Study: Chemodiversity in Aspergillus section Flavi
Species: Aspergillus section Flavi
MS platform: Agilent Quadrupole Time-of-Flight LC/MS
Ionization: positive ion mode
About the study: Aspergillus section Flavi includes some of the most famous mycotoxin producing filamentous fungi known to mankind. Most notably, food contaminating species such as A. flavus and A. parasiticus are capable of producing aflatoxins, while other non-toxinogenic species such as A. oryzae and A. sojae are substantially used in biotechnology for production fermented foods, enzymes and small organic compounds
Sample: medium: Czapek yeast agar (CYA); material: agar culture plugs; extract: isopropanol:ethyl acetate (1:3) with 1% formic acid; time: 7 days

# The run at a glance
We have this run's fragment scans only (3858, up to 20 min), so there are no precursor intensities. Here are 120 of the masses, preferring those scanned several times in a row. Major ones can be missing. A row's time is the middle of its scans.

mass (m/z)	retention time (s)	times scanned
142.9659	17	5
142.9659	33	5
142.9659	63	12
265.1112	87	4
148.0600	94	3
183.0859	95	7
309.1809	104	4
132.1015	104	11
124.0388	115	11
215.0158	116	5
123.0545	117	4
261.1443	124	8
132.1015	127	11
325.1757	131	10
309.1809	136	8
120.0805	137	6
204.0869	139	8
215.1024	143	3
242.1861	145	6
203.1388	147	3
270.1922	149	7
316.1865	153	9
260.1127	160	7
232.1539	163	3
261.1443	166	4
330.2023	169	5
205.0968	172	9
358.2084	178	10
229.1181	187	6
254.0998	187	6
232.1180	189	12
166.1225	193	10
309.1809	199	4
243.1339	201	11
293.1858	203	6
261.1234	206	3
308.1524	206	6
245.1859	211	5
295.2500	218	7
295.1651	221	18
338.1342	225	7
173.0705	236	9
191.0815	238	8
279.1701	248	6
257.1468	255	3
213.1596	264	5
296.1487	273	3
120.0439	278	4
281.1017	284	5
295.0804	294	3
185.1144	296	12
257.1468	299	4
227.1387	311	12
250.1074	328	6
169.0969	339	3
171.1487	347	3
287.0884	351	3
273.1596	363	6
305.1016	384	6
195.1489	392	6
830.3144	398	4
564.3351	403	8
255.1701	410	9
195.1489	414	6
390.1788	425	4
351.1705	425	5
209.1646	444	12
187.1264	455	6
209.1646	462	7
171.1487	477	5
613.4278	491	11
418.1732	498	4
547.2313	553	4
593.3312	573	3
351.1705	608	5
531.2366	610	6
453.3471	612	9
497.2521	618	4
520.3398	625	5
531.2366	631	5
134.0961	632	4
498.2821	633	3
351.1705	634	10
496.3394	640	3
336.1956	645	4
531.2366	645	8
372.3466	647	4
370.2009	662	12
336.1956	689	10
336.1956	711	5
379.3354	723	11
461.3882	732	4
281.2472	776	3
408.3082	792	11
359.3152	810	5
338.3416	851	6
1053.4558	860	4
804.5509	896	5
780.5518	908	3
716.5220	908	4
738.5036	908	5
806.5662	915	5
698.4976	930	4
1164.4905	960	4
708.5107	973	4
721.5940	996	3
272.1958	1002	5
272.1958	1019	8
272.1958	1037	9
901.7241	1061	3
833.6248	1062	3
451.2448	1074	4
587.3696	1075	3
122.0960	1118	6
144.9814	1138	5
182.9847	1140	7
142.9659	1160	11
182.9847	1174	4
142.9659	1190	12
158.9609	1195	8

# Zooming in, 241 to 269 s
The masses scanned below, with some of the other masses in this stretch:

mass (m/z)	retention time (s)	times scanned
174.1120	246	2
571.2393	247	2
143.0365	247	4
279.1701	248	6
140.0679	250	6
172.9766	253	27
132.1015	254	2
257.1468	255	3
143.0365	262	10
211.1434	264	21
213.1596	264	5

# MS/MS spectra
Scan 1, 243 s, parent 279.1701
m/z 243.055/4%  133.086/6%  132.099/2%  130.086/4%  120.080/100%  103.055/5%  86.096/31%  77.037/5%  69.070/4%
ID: [M+H]+ of C15H22N2O3; a weak lead is H-Phe-Leu-OH, CC(C)CC(NC(=O)C(N)Cc1ccccc1)C(=O)O or something close to it. Likely class: Carboxylic acids and derivatives.
Peak assignments: m/z 86.096 C5H12N+ (loss of C10H11NO3) | m/z 120.080 C8H10N+ (loss of C7H13NO3) | m/z 130.086 C6H12NO2+ (loss of C9H11NO)

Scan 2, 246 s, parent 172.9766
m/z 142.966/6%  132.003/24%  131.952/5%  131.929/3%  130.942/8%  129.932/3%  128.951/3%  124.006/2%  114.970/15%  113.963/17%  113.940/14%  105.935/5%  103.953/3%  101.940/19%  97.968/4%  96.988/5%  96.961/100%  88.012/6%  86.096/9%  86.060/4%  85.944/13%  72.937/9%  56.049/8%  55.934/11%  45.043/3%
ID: Reads as inorganic or metal-containing ion.

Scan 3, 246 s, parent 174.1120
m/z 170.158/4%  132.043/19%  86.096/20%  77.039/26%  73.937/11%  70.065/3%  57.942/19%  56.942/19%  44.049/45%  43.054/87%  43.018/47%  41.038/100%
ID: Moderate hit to N-acetyl-l-leucine, O=C(C)NC(CC(C)C)C(=O)O; C8H15NO3 as [M+H]+. The formula is firmer than the structure. Class: Organic acids and derivatives / Carboxylic acids and derivatives.
Peak assignments: m/z 41.038 C3H5+ (loss of C5H11NO3) | m/z 43.018 C2H3O+ (loss of C6H13NO2) | m/z 43.054 C3H7+ (loss of C5H9NO3) | m/z 44.049 C2H6N+ (loss of C6H10O3) | m/z 86.096 C5H12N+ (loss of C3H4O3)

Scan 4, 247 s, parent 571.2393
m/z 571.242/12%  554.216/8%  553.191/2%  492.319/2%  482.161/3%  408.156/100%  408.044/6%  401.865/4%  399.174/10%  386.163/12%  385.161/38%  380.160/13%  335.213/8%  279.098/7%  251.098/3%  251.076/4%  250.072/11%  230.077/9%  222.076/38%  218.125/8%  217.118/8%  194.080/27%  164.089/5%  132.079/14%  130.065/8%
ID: [M+H]+ of C28H34N4O9; a weak lead is TMC-2A, COc1c(O)cc2c(c1O)CN(C(=O)C(N)Cc1c[nH]c3ccccc13)C(C(=O)NC(CC(CO)CO)C(=O)O)C2 or something close to it.
Peak assignments: m/z 130.065 C9H8N+ | m/z 194.080 C10H12NO3+ | m/z 217.118 C9H17N2O4+ | m/z 222.076 C11H12NO4+ | m/z 230.077 C8H12N3O5+ | m/z 250.072 C15H10N2O2+• | m/z 279.098 C13H15N2O5+ | m/z 380.160 C21H22N3O4+ (loss of C7H13NO5) | m/z 399.174 C18H27N2O8+ (loss of C10H8N2O) | m/z 571.242 C28H35N4O9+ (precursor)

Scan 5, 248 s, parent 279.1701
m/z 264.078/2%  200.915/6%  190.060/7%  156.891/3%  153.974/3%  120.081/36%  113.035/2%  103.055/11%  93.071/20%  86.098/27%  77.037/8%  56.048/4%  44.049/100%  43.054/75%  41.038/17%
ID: [M+H]+ of C15H22N2O3. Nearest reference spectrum H-Leu-Phe-OH, CC(C)CC(N)C(=O)NC(Cc1ccccc1)C(=O)O; the fit is partial, so an isomer is as likely.
Peak assignments: m/z 41.038 C3H5+ | m/z 43.054 C3H7+ | m/z 44.049 C2H6N+ | m/z 103.055 C8H7+ (loss of C7H16N2O3) | m/z 120.081 C8H10N+ (loss of C7H13NO3)

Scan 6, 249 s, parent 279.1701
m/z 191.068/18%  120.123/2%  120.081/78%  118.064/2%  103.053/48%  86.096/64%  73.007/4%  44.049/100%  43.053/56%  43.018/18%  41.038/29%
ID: [M+H]+ of C15H22N2O3. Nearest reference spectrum H-Leu-Phe-OH, CC(C)CC(N)C(=O)NC(Cc1ccccc1)C(=O)O; the fit is partial, so an isomer is as likely. Class: Organic acids and derivatives > Carboxylic acids and derivatives.
Peak assignments: m/z 41.038 C3H5+ | m/z 43.053 C3H7+ | m/z 44.049 C2H6N+ | m/z 86.096 C5H12N+ (loss of C10H11NO3) | m/z 103.053 C8H7+ (loss of C7H16N2O3) | m/z 120.081 C8H10N+ (loss of C7H13NO3)

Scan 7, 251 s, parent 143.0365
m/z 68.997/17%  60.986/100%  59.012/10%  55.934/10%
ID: Tentative composition C6H8ClN2+. This scan alone may not settle the call. Some main peaks are unassigned, so the spectrum may be mixed.

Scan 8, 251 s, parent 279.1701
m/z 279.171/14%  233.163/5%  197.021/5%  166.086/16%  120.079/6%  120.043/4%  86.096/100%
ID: [M+H]+ of C15H22N2O3; a weak lead is H-Leu-Phe-OH, CC(C)CC(N)C(=O)NC(Cc1ccccc1)C(=O)O or something close to it. Likely class: Carboxylic acids and derivatives.
Peak assignments: m/z 86.096 C5H12N+ (loss of C10H11NO3) | m/z 166.086 C9H12NO2+ (loss of C6H11NO) | m/z 233.163 C14H21N2O+ (loss of CH2O2) | m/z 279.171 C15H23N2O3+ (precursor)

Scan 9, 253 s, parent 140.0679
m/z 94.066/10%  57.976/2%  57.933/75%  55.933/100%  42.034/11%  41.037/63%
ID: Tentative composition C5H11NNaO2+. This scan alone may not settle the call. Some main peaks are unassigned, so the spectrum may be mixed.

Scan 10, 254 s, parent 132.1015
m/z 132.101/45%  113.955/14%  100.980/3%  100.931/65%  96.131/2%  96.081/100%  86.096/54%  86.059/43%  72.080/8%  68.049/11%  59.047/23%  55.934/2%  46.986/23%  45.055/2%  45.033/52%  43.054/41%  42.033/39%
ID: Ion C6H14NO2+, likely [M+H]+ of C6H13NO2; structure open.
Peak assignments: m/z 42.033 C2H4N+ (loss of C4H10O2) | m/z 43.054 C3H7+ (loss of C3H7NO2) | m/z 45.033 C2H5O+ (loss of C4H9NO) | m/z 68.049 C4H6N+ | m/z 72.080 C4H10N+ (loss of C2H4O2) | m/z 86.096 C5H12N+ (loss of CH2O2) | m/z 96.081 C6H10N+ (loss of 2 H2O) | m/z 132.101 C6H14NO2+ (precursor)

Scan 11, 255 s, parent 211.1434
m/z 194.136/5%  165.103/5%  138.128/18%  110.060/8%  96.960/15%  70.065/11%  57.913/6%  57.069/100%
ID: Ion formula C11H19N2O2+; adduct and structure open.
Peak assignments: m/z 57.069 C4H9+ (loss of C7H10N2O2) | m/z 70.065 C4H8N+ (loss of C7H11NO2) | m/z 110.060 C6H8NO+ (loss of C5H11NO) | m/z 138.128 C9H16N+ (loss of C2H3NO2)

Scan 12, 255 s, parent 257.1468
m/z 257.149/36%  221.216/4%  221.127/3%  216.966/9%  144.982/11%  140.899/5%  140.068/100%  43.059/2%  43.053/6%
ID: Tentative composition C10H22N2NaO4+. Likely class: Carboxylic acids and derivatives.
Peak assignments: m/z 140.068 C5H11NNaO2+ (loss of C5H11NO2) | m/z 257.149 C10H22N2NaO4+ (precursor)

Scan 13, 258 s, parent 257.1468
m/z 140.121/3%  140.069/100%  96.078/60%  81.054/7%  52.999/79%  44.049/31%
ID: Ion formula C10H22N2NaO4+; adduct and structure open.
Peak assignments: m/z 44.049 C2H6N+ | m/z 52.999 CH2NaO+ | m/z 96.078 C4H11NNa+ (loss of C6H11NO4) | m/z 140.069 C5H11NNaO2+ (loss of C5H11NO2)

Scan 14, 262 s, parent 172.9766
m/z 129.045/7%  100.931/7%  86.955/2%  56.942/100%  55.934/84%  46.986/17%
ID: Reads as inorganic or metal-containing ion.

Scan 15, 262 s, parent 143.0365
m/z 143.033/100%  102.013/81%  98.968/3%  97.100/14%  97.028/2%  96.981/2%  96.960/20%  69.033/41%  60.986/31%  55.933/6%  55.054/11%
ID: Small ions: 55.054 C4H7+.

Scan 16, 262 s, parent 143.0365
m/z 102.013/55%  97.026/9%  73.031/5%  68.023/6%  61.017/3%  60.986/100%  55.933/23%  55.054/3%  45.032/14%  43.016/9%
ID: Tentative composition C6H8ClN2+. This scan alone may not settle the call. Some main peaks are unassigned, so the spectrum may be mixed.

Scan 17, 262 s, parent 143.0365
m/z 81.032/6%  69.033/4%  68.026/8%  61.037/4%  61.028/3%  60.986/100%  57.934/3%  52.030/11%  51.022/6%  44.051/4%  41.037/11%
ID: Tentative composition C6H8ClN2+. This scan alone may not settle the call. Some main peaks are unassigned, so the spectrum may be mixed.

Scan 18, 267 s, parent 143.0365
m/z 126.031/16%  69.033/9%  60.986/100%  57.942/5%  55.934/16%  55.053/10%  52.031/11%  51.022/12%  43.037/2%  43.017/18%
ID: Small ions: 55.053 C4H7+.

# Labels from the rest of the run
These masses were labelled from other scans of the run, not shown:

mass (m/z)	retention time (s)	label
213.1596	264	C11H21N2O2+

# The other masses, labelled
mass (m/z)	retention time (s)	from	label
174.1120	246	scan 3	tentatively N-acetyl-l-leucine or an isomer, C8H15NO3 [M+H]+
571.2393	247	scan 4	tentatively TMC-2A or an isomer, C28H34N4O9 [M+H]+
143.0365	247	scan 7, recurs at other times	tentatively C6H8ClN2+ (the spectrum may be mixed) (perhaps background, or a peak's tail)
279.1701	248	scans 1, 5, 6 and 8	tentatively H-Phe-Leu-OH or an isomer, C15H22N2O3 [M+H]+
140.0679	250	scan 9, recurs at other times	tentatively C5H11NNaO2+ (the spectrum may be mixed) (perhaps background, or a peak's tail)
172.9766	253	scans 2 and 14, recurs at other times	probably an inorganic or metal-containing ion (perhaps background, or a peak's tail)
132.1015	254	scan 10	probably C6H13NO2 [M+H]+
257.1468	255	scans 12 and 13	tentatively C10H22N2NaO4+
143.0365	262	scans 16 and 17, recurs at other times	tentatively C6H8ClN2+ (the spectrum may be mixed) (perhaps background, or a peak's tail)
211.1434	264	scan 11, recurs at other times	C11H19N2O2+ (perhaps background, or a peak's tail)